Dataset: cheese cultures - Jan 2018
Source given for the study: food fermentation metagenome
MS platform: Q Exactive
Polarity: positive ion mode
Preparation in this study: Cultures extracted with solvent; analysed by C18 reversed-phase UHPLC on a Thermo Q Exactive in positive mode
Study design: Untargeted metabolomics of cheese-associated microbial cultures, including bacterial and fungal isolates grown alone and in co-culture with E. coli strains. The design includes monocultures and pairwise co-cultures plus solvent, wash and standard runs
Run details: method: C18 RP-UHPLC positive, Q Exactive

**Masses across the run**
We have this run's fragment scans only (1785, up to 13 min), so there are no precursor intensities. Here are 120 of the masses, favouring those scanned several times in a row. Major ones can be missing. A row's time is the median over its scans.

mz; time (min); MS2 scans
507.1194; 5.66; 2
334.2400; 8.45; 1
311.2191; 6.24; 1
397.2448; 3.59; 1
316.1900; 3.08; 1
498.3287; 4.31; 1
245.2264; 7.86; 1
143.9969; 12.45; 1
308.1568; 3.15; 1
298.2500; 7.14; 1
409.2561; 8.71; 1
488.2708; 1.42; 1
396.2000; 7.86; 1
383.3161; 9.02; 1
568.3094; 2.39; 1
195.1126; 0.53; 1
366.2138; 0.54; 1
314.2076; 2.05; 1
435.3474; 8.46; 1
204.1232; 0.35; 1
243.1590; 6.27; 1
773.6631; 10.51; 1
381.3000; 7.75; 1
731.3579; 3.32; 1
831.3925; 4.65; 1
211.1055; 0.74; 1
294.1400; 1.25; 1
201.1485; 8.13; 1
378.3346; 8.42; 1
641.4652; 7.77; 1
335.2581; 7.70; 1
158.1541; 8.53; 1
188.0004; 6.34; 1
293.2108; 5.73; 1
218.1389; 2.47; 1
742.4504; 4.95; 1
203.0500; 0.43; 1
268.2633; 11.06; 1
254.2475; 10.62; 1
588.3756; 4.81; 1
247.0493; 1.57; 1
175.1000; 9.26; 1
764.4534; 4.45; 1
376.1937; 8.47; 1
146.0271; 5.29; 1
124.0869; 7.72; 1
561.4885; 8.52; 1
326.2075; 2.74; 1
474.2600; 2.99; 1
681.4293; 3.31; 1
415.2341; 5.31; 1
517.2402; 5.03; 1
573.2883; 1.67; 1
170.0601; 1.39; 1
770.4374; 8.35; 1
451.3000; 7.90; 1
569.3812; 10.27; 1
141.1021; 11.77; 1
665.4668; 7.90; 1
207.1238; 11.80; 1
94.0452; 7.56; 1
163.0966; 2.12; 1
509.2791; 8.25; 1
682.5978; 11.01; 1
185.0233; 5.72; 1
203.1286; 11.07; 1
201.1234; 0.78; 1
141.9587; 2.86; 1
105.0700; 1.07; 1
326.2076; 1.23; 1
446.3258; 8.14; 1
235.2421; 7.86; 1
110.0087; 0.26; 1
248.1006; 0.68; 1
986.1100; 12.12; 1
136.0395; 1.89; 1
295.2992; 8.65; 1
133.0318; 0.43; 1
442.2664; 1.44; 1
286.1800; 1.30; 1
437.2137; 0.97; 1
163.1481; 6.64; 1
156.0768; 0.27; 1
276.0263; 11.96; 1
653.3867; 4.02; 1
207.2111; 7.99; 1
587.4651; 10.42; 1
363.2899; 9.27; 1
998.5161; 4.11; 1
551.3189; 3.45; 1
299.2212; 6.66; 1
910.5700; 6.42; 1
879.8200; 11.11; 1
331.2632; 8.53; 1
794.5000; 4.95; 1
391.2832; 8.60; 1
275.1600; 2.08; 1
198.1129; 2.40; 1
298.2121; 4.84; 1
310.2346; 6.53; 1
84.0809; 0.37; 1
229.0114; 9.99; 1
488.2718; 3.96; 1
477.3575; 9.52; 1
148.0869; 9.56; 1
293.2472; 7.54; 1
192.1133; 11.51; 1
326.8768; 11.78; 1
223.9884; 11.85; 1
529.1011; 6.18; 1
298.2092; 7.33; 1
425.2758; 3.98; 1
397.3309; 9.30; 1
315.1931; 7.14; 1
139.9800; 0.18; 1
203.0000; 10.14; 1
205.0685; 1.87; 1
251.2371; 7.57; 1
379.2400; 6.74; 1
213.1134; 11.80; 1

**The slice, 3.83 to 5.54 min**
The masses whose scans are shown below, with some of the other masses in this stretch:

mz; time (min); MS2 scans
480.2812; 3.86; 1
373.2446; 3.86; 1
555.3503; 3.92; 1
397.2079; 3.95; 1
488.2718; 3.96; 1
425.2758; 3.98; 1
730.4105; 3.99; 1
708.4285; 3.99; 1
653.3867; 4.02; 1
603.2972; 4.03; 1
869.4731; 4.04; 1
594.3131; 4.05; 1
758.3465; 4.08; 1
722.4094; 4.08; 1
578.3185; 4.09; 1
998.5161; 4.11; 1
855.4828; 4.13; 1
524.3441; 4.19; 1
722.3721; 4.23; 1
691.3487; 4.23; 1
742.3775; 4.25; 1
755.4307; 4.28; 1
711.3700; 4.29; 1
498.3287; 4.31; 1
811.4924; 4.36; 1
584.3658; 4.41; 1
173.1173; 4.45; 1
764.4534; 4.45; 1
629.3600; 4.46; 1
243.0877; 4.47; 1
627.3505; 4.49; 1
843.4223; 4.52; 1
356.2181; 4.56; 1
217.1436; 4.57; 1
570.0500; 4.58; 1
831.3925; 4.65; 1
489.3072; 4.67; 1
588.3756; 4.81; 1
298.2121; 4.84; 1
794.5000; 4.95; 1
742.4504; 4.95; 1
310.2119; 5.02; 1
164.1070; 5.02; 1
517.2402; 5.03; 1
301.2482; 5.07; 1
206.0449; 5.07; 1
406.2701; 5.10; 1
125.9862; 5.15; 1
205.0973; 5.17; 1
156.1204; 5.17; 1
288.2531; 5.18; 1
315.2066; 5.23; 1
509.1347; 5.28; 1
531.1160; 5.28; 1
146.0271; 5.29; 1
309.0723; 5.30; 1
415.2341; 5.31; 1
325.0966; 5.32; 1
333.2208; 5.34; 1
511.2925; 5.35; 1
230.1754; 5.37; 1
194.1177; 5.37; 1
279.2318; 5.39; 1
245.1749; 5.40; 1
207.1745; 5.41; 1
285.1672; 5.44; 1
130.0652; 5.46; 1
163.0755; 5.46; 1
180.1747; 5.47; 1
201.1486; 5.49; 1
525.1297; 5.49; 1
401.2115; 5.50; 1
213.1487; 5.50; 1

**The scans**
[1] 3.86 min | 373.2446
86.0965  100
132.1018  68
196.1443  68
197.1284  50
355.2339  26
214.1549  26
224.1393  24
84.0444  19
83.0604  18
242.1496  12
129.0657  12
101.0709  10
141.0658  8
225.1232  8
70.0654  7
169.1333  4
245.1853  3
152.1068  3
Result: C17H33N4O5+; most likely C17H32N4O5 as [M+H]+. No structure assigned. Class: Carboxylic acids and derivatives.
Possible structures for C17H32N4O5 [M+H]+ (probability):
Gln-Ile-Leu, CCC(C)C(NC(=O)C(N)CCC(N)=O)C(=O)NC(CC(C)C)C(=O)O (0.13)
Gln-Leu-Leu, CC(C)CC(NC(=O)C(CC(C)C)NC(=O)C(N)CCC(N)=O)C(=O)O (0.12)
Gln-Leu-Ile, CCC(C)C(NC(=O)C(CC(C)C)NC(=O)C(N)CCC(N)=O)C(=O)O (0.08)
Gln-Ile-Ile, CCC(C)C(NC(=O)C(NC(=O)C(N)CCC(N)=O)C(C)CC)C(=O)O (0.06)
none of these (0.61)
Peaks:
70.0654 = C4H8N+
83.0604 = C4H7N2+
84.0444 = C4H6NO+
86.0965 = C5H12N+
101.0709 = C4H9N2O+
129.0657 = C5H9N2O2+
132.1018 = C6H14NO2+
141.0658 = C6H9N2O2+
169.1333 = C9H17N2O+
196.1443 = C10H18N3O+
197.1284 = C10H17N2O2+
214.1549 = C10H20N3O2+
224.1393 = C11H18N3O2+
225.1232 = C11H17N2O3+
242.1496 = C11H20N3O3+
355.2339 = C17H31N4O4+

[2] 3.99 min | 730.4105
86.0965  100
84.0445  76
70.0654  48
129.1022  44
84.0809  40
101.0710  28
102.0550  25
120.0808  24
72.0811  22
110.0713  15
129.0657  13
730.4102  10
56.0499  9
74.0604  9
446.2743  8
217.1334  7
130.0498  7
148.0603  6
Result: C34H57N7NaO9+; most likely C34H57N7O9 as [M+Na]+. No structure assigned. Class: Polypeptides. This scan alone may not settle the call.
Possible structures for C34H57N7O9 [M+Na]+ (probability):
CC(C)C(NC(=O)C(NC(=O)C1CCCN1C(=O)C(N)C(C)O)C(C)C)C(=O)NC(C(=O)N1CCCC1C(=O)N1CCCC1C(=O)O)C(C)C (0.26)
none of these (0.74)
Peaks:
56.0499 = C3H6N+
70.0654 = C4H8N+
72.0811 = C4H10N+
74.0604 = C3H8NO+
84.0445 = C4H6NO+
84.0809 = C5H10N+
86.0965 = C5H12N+
101.0710 = C4H9N2O+
102.0550 = C4H8NO2+
110.0713 = C5H8N3+
120.0808 = C8H10N+
129.0657 = C5H9N2O2+
129.1022 = C6H13N2O+
130.0498 = C5H8NO3+
217.1334 = C13H17N2O+
730.4102 = C34H57N7NaO9+ (precursor)

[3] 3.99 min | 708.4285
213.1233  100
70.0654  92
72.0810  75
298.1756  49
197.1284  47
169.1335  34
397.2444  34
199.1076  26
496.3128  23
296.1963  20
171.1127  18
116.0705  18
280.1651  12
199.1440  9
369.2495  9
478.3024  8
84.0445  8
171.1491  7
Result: Appears at about the same time as scan 2, and together they fit one molecule, C34H57N7O9, as [M+Na]+ there and [M+H]+ here. Tentatively CC(C)C(NC(=O)C(NC(=O)C1CCCN1C(=O)C(N)C(C)O)C(C)C)C(=O)NC(C(=O)N1CCCC1C(=O)N1CCCC1C(=O)O)C(C)C or a related isomer (C34H57N7O9, [M+H]+). Class: Polypeptides.
Peaks:
70.0654 = C4H8N+
72.0810 = C4H10N+
84.0445 = C4H6NO+
116.0705 = C5H10NO2+
169.1335 = C9H17N2O+
171.1127 = C8H15N2O2+
171.1491 = C9H19N2O+
197.1284 = C10H17N2O2+
199.1076 = C9H15N2O3+
199.1440 = C10H19N2O2+
213.1233 = C10H17N2O3+
280.1651 = C14H22N3O3+
296.1963 = C15H26N3O3+
298.1756 = C14H24N3O4+
496.3128 = C24H42N5O6+

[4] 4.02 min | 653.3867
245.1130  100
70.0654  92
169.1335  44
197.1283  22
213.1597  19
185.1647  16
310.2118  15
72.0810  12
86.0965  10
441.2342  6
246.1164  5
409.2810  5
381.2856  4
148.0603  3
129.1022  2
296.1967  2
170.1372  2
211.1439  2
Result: Tentatively CC(C)CC(NC(=O)C(N)C(C)C)C(=O)N1CCCC1C(=O)NC(C(=O)N1CCCC1C(=O)NC(CCC(=O)O)C(=O)O)C(C)C or a related isomer (C31H52N6O9, [M+H]+).
Peaks:
70.0654 = C4H8N+
72.0810 = C4H10N+
86.0965 = C5H12N+
169.1335 = C9H17N2O+
185.1647 = C10H21N2O+
197.1283 = C10H17N2O2+
213.1597 = C11H21N2O2+
245.1130 = C10H17N2O5+
310.2118 = C16H28N3O3+
441.2342 = C20H33N4O7+

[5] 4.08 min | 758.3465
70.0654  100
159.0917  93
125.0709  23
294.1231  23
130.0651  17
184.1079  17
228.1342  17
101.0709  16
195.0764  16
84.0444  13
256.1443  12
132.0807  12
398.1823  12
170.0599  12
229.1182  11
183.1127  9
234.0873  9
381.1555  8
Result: C34H48N9O11+; most likely C34H47N9O11 as [M+H]+. No structure assigned.
Peaks:
70.0654 = C4H8N+
84.0444 = C4H6NO+
101.0709 = C4H9N2O+
125.0709 = C6H9N2O+
130.0651 = C9H8N+
132.0807 = C9H10N+
159.0917 = C10H11N2+
170.0599 = C11H8NO+
183.1127 = C9H15N2O2+
184.1079 = C8H14N3O2+
195.0764 = C9H11N2O3+
228.1342 = C10H18N3O3+
229.1182 = C10H17N2O4+
234.0873 = C11H12N3O3+
256.1443 = C15H18N3O+
294.1231 = C17H16N3O2+

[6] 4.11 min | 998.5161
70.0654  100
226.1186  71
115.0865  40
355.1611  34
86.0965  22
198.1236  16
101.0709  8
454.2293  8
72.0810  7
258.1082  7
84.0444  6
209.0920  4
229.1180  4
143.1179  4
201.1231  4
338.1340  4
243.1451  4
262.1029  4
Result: Best ion formula, uncertain: C43H72N11O16+.
Peaks:
70.0654 = C4H8N+
72.0810 = C4H10N+
84.0444 = C4H6NO+
86.0965 = C5H12N+
101.0709 = C4H9N2O+
115.0865 = C5H11N2O+
143.1179 = C7H15N2O+
198.1236 = C9H16N3O2+
201.1231 = C9H17N2O3+
209.0920 = C10H13N2O3+
226.1186 = C10H16N3O3+
229.1180 = C10H17N2O4+
258.1082 = C10H16N3O5+
338.1340 = C15H20N3O6+

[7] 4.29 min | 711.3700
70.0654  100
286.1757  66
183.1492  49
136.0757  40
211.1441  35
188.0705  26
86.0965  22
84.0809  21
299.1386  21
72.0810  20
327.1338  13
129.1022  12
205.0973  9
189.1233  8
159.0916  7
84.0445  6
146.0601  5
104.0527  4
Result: Fragments with one fitting formula: 159.0916 C10H11N2+, 136.0757 C8H10NO+, 129.1022 C6H13N2O+, 86.0965 C5H12N+, 84.0809 C5H10N+, 84.0445 C4H6NO+, 72.0810 C4H10N+, 70.0654 C4H8N+. Often a marker: 136.0757 (tyrosine immonium), 86.0965 (leucine or isoleucine immonium), 84.0809 (lysine or pipecolate immonium); isomers are possible.

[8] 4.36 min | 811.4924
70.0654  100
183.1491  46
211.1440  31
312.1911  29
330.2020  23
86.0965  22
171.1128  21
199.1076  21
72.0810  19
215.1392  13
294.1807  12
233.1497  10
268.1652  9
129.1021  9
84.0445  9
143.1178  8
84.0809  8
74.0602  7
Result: Fragments with one fitting formula: 171.1128 C8H15N2O2+, 143.1178 C7H15N2O+, 129.1021 C6H13N2O+, 86.0965 C5H12N+, 84.0809 C5H10N+, 84.0445 C4H6NO+, 74.0602 C3H8NO+, 72.0810 C4H10N+, 70.0654 C4H8N+. Often a marker: 86.0965 (leucine or isoleucine immonium), 70.0654 (proline immonium); isomers are possible.

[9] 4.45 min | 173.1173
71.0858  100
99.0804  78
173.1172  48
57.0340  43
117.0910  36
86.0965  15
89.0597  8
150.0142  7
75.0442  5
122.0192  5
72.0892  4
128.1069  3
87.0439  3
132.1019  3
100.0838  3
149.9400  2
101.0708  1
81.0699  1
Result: Fragments with one fitting formula: 117.0910 C6H13O2+, 99.0804 C6H11O+, 89.0597 C4H9O2+, 71.0858 C5H11+, 57.0340 C3H5O+.

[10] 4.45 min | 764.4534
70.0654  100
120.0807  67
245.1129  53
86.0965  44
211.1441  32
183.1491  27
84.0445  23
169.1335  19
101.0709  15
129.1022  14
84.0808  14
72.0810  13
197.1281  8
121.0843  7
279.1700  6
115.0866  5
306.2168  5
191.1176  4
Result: C37H62N7O10+; most likely C37H61N7O10 as [M+H]+. No structure assigned. Class: Polypeptides.
Peaks:
70.0654 = C4H8N+
72.0810 = C4H10N+
84.0445 = C4H6NO+
84.0808 = C5H10N+
86.0965 = C5H12N+
101.0709 = C4H9N2O+
115.0866 = C5H11N2O+
120.0807 = C8H10N+
129.1022 = C6H13N2O+
169.1335 = C9H17N2O+
183.1491 = C10H19N2O+
191.1176 = C11H15N2O+
197.1281 = C10H17N2O2+
211.1441 = C11H19N2O2+
245.1129 = C10H17N2O5+
279.1700 = C15H23N2O3+
306.2168 = C17H28N3O2+

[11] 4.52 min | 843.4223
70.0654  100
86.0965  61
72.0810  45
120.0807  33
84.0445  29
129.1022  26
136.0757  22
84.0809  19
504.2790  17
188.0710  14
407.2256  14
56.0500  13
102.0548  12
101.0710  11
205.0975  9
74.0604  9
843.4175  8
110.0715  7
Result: Fragments with one fitting formula: 136.0757 C8H10NO+, 129.1022 C6H13N2O+, 120.0807 C8H10N+, 110.0715 C5H8N3+, 102.0548 C4H8NO2+, 101.0710 C4H9N2O+, 86.0965 C5H12N+, 84.0809 C5H10N+, 84.0445 C4H6NO+, 74.0604 C3H8NO+, 72.0810 C4H10N+, 70.0654 C4H8N+, 56.0500 C3H6N+. Often a marker: 136.0757 (tyrosine immonium), 120.0807 (phenylalanine immonium), 86.0965 (leucine or isoleucine immonium); isomers are possible.

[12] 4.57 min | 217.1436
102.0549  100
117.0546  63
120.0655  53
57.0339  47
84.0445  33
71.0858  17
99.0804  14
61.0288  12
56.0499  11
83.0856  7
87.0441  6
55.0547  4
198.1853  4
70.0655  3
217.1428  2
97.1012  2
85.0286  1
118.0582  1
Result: The ion is C11H21O4+. Some main peaks are unassigned, so the spectrum may be mixed.

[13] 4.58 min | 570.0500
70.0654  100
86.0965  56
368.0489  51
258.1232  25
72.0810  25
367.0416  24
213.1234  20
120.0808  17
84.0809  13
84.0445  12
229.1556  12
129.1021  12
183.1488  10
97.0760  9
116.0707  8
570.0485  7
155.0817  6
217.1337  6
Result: Ranked ion formulas (unconfirmed): C15H23N3NaO15P2+ 0.79. The first would be C15H23N3O15P2 as [M+Na]+. If C15H23N3NaO15P2+: assigned ions: 213.1234 C10H17N2O3+, 183.1488 C10H19N2O+, 155.0817 C7H11N2O2+, 129.1021 C6H13N2O+, 120.0808 C8H10N+, 116.0707 C5H10NO2+, 97.0760 C5H9N2+, 86.0965 C5H12N+, 84.0809 C5H10N+, 84.0445 C4H6NO+, 72.0810 C4H10N+, 70.0654 C4H8N+.

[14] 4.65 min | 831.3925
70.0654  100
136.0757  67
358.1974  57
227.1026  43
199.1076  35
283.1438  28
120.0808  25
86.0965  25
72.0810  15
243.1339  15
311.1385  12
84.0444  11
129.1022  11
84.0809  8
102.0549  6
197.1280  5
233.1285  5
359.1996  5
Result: C43H55N6O11+; most likely C43H54N6O11 as [M+H]+. No structure assigned. Class: Polypeptides.
Possible structures for C43H54N6O11 [M+H]+ (probability):
CC(C)CC(NC(=O)C(CCC(=O)O)NC(=O)C1CCCN1C(=O)C(Cc1ccc(O)cc1)NC(=O)C(Cc1ccccc1)NC(=O)C(N)Cc1ccc(O)cc1)C(=O)O (0.39)
none of these (0.61)
Peaks:
70.0654 = C4H8N+
72.0810 = C4H10N+
84.0444 = C4H6NO+
84.0809 = C5H10N+
86.0965 = C5H12N+
102.0549 = C4H8NO2+
120.0808 = C8H10N+
129.1022 = C6H13N2O+
136.0757 = C8H10NO+
197.1280 = C10H17N2O2+
199.1076 = C9H15N2O3+
227.1026 = C10H15N2O4+
233.1285 = C13H17N2O2+
243.1339 = C11H19N2O4+
283.1438 = C17H19N2O2+
311.1385 = C18H19N2O3+
358.1974 = C16H28N3O6+

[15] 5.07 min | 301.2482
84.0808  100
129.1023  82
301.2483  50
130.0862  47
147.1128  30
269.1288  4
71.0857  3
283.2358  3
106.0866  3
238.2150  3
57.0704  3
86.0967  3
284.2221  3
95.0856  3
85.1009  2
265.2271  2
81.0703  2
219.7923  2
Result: Tentatively Lys-C10:0, CCCCCCCCCC(=O)NC(CCCCN)C(=O)O (C16H32N2O3, [M+H]+). Class: Carboxylic acids and derivatives.
Possible structures for C16H32N2O3 [M+H]+ (probability):
Lys-C10:0, CCCCCCCCCC(=O)NC(CCCCN)C(=O)O (0.65)
none of these (0.35)
Peaks:
84.0808 = C5H10N+
129.1023 = C6H13N2O+
130.0862 = C6H12NO2+
147.1128 = C6H15N2O2+
301.2483 = C16H33N2O3+ (precursor)

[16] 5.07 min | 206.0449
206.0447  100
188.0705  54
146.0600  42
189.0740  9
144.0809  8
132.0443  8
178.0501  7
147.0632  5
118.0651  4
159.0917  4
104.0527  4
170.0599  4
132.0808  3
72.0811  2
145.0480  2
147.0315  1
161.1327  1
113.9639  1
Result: Best ion formula, uncertain: C10H8NO4+.

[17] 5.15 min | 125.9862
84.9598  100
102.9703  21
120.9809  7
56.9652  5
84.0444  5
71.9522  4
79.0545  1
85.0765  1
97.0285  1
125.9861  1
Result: Likely calcium adduct ion: CaC3H4NO2+.

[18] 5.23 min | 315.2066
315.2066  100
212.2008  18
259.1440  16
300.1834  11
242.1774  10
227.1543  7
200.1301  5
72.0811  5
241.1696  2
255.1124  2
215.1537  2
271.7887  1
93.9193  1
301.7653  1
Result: The ion is C19H27N2O2+. This scan alone may not settle the call.
Peaks:
72.0811 = C4H10N+
200.1301 = C13H16N2+•
215.1537 = C14H19N2+
227.1543 = C15H19N2+
241.1696 = C16H21N2+
242.1774 = C16H22N2+•
259.1440 = C15H19N2O2+
300.1834 = C18H24N2O2+•
315.2066 = C19H27N2O2+ (precursor)

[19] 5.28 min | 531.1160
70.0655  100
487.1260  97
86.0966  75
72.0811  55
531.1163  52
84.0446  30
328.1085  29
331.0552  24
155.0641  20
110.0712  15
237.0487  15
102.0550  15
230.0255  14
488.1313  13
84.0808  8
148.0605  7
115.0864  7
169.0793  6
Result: C22H28N4NaO4S3+; most likely C22H28N4O4S3 as [M+Na]+. No structure assigned. This ion alone may not settle the call.
Peaks:
70.0655 = C4H8N+
72.0811 = C4H10N+
84.0446 = C4H6NO+
84.0808 = C5H10N+
86.0966 = C5H12N+
102.0550 = C4H8NO2+
110.0712 = C5H8N3+
115.0864 = C5H11N2O+
148.0605 = C5H10NO4+
155.0641 = C7H11N2S+
169.0793 = C8H13N2S+
487.1260 = C21H28N4NaO2S3+
531.1163 = C22H28N4NaO4S3+ (precursor)

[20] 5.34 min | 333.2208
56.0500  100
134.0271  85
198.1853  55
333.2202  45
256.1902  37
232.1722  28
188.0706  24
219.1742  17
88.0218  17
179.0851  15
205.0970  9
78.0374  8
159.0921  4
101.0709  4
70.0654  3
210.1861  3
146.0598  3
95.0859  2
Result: Fragments with one fitting formula: 56.0500 C3H6N+. Ranked ion formulas (unconfirmed): C16H33N2O3S+ 0.21.

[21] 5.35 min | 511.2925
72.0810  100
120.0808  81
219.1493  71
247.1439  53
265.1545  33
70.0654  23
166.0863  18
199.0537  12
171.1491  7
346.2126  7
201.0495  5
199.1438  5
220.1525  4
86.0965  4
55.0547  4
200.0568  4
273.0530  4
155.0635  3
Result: Likely Bilaid A, CC(C)C(NC(=O)C(N)Cc1ccccc1)C(=O)NC(C(=O)NC(Cc1ccccc1)C(=O)O)C(C)C or a close isomer (C28H38N4O5, [M+H]+).
Peaks:
55.0547 = C4H7+
70.0654 = C4H8N+
72.0810 = C4H10N+
86.0965 = C5H12N+
120.0808 = C8H10N+
166.0863 = C9H12NO2+
171.1491 = C9H19N2O+
199.1438 = C10H19N2O2+
219.1493 = C13H19N2O+
247.1439 = C14H19N2O2+
265.1545 = C14H21N2O3+
346.2126 = C19H28N3O3+

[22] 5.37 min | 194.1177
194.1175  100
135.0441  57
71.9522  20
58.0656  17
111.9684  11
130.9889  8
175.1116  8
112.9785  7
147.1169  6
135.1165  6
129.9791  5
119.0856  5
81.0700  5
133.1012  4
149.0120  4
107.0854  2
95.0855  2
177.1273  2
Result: C11H16NO2+; most likely C11H16NO2 as [M]+. No structure assigned.
Possible structures for C11H16NO2 [M]+ (probability):
(4-carboxyphenyl)methyl-trimethylazanium, C[N+](C)(C)Cc1ccc(C(=O)O)cc1 (0.48)
(3-carboxyphenyl)methyl-trimethylazanium, C[N+](C)(C)Cc1cccc(C(=O)O)c1 (0.03)
none of these (0.49)
Peaks:
58.0656 = C3H8N+
81.0700 = C6H9+
119.0856 = C9H11+
133.1012 = C10H13+
135.0441 = C8H7O2+
135.1165 = C10H15+
194.1175 = C11H16NO2+ (precursor)

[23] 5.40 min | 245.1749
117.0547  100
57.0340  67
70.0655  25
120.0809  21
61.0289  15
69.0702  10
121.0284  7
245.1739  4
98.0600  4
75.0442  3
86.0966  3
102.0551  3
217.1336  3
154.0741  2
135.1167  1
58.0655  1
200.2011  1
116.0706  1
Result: Fragments with one fitting formula: 120.0809 C8H10N+, 117.0547 C5H9O3+, 70.0655 C4H8N+, 69.0702 C5H9+, 61.0289 C2H5O2+, 57.0340 C3H5O+. Often a marker: 120.0809 (phenylalanine immonium), 70.0655 (proline immonium); isomers are possible.

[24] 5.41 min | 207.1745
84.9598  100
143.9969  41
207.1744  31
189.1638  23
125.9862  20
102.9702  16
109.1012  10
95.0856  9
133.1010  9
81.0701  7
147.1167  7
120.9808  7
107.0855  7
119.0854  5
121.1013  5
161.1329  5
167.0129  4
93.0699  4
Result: The ion is C14H23O+. Some main peaks are unassigned, so the spectrum may be mixed.

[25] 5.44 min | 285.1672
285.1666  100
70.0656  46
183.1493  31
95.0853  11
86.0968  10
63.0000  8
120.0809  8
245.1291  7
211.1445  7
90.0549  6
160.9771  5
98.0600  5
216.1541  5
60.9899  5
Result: Fragments with one fitting formula: 120.0809 C8H10N+, 98.0600 C5H8NO+, 95.0853 C7H11+, 90.0549 C3H8NO2+, 86.0968 C5H12N+, 70.0656 C4H8N+. Often a marker: 120.0809 (phenylalanine immonium), 86.0968 (leucine or isoleucine immonium), 70.0656 (proline immonium); isomers are possible.

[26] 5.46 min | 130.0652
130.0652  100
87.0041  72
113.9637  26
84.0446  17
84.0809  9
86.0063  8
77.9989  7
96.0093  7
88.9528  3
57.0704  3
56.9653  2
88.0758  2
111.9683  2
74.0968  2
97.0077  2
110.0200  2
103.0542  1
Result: Best ion formula, uncertain: C9H8N+. This spectrum alone may not be enough to confirm it. Some main peaks are unassigned, so the spectrum may be mixed.

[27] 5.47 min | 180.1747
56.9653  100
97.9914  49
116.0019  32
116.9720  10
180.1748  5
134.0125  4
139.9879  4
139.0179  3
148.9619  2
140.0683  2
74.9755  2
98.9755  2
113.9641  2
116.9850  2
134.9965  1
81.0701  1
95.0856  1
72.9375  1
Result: The ion is C12H22N+. Possibly formed in the source. Some main peaks are unassigned, so the spectrum may be mixed.

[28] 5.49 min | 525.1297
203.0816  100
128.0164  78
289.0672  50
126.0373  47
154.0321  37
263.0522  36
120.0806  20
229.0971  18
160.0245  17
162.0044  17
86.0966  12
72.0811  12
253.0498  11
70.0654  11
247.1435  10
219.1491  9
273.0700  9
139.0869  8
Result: C22H29N4O5S3+; most likely C22H28N4O5S3 as [M+H]+. No structure assigned.
Peaks:
70.0654 = C4H8N+
72.0811 = C4H10N+
86.0966 = C5H12N+
120.0806 = C8H10N+
126.0373 = C6H8NS+
128.0164 = C5H6NOS+
139.0869 = C7H11N2O+
154.0321 = C7H8NOS+
162.0044 = C5H8NOS2+
203.0816 = C11H11N2O2+
219.1491 = C13H19N2O+
247.1435 = C14H19N2O2+
253.0498 = C15H9O4+

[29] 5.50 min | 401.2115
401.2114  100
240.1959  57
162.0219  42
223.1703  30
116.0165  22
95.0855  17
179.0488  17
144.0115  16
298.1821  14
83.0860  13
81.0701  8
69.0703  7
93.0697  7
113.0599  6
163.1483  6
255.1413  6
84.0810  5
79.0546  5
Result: Fragments with one fitting formula: 163.1483 C12H19+, 113.0599 C6H9O2+, 95.0855 C7H11+, 93.0697 C7H9+, 84.0810 C5H10N+, 83.0860 C6H11+, 81.0701 C6H9+, 79.0546 C6H7+, 69.0703 C5H9+.

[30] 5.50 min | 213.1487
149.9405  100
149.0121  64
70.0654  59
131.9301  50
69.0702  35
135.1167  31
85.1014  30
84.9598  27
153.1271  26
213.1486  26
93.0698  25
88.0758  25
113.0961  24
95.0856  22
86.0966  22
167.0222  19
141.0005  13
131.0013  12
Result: Neutral losses: C2H4O2 to 153.1271. Fragments with one fitting formula: 135.1167 C10H15+, 113.0961 C7H13O+, 95.0856 C7H11+, 93.0698 C7H9+, 85.1014 C6H13+, 69.0702 C5H9+.

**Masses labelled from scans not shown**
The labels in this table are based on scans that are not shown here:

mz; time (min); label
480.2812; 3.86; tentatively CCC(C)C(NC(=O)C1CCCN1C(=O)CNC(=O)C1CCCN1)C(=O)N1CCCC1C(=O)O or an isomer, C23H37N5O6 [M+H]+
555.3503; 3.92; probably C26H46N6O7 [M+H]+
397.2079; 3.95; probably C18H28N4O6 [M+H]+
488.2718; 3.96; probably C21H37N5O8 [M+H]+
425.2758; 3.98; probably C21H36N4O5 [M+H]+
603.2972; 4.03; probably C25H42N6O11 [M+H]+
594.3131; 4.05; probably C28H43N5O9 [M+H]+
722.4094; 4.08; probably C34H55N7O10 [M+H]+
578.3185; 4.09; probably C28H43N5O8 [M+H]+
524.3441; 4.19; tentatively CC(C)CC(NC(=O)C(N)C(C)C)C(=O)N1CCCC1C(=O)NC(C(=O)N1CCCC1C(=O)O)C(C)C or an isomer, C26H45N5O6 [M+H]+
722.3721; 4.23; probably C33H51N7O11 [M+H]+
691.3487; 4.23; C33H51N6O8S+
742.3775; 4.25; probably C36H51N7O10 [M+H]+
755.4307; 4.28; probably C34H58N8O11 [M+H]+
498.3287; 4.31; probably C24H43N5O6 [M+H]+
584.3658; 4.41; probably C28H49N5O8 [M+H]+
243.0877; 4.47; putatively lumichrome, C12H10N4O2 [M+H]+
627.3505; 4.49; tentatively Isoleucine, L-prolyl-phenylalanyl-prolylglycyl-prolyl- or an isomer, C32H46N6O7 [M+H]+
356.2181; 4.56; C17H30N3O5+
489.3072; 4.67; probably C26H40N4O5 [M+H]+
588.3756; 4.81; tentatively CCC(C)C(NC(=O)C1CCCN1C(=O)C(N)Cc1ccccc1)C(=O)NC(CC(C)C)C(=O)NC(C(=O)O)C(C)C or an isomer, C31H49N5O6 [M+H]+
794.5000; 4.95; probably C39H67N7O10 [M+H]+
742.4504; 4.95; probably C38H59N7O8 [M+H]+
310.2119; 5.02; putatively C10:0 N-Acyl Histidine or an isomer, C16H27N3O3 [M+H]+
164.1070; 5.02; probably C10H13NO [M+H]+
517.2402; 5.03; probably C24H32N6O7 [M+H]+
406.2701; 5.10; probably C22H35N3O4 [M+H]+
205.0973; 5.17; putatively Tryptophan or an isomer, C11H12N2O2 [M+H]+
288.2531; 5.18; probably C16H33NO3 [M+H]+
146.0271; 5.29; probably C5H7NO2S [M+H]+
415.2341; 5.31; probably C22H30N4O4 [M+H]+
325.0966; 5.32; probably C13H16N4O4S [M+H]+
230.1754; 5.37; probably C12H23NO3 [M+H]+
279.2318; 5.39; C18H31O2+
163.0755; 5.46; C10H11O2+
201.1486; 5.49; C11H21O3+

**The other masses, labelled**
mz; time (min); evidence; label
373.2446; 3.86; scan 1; probably C17H32N4O5 [M+H]+
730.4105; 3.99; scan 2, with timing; probably [M+Na]+ of the molecule that gives 708.4285 (C34H57N7O9)
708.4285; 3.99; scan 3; tentatively CC(C)C(NC(=O)C(NC(=O)C1CCCN1C(=O)C(N)C(C)O)C(C)C)C(=O)NC(C(=O)N1CCCC1C(=O)N1CCCC1C(=O)O)C(C)C or an isomer, C34H57N7O9 [M+H]+
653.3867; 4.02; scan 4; tentatively CC(C)CC(NC(=O)C(N)C(C)C)C(=O)N1CCCC1C(=O)NC(C(=O)N1CCCC1C(=O)NC(CCC(=O)O)C(=O)O)C(C)C or an isomer, C31H52N6O9 [M+H]+
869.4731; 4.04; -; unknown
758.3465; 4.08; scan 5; probably C34H47N9O11 [M+H]+
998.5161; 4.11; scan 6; tentatively C43H72N11O16+
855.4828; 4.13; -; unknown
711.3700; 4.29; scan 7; unknown
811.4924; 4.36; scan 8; unknown
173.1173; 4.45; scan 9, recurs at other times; unknown (perhaps background, or a peak's tail)
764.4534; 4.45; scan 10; probably C37H61N7O10 [M+H]+
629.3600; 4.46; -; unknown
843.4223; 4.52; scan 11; unknown
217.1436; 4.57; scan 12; probably C11H21O4+ (the spectrum may be mixed)
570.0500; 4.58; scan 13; unknown
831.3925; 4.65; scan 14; probably C43H54N6O11 [M+H]+
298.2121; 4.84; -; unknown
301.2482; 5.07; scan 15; tentatively Lys-C10:0, C16H32N2O3 [M+H]+
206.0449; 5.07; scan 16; tentatively C10H8NO4+
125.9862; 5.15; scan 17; probably a calcium adduct ion
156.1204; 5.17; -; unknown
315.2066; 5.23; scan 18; probably C19H27N2O2+
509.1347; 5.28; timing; probably [M+H]+ of the molecule that gives 531.1160 (C22H28N4O4S3)
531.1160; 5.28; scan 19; probably C22H28N4O4S3 [M+Na]+
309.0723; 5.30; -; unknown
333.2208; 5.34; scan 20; unknown
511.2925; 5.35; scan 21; likely Bilaid A or an isomer, C28H38N4O5 [M+H]+
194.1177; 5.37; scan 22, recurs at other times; probably C11H16NO2 [M]+ (perhaps background, or a peak's tail)
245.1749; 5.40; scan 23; unknown
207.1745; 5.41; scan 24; probably C14H23O+ (the spectrum may be mixed)
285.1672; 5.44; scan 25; unknown
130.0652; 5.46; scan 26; tentatively C9H8N+ (the spectrum may be mixed)
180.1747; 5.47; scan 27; probably C12H22N+ (the spectrum may be mixed)
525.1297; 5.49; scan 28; probably C22H28N4O5S3 [M+H]+
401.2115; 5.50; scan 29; unknown
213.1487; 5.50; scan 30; unknown

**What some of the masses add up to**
- At 3.99 min, 2 masses probably come from one molecule, tentatively CC(C)C(NC(=O)C(NC(=O)C1CCCN1C(=O)C(N)C(C)O)C(C)C)C(=O)NC(C(=O)N1CCCC1C(=O)N1CCCC1C(=O)O)C(C)C or an isomer (C34H57N7O9): 708.4285 [M+H]+ and 730.4105 [M+Na]+.
- At 5.28 min, 2 masses probably come from one molecule, C22H28N4O4S3: 531.1160 [M+Na]+ and 509.1347 [M+H]+.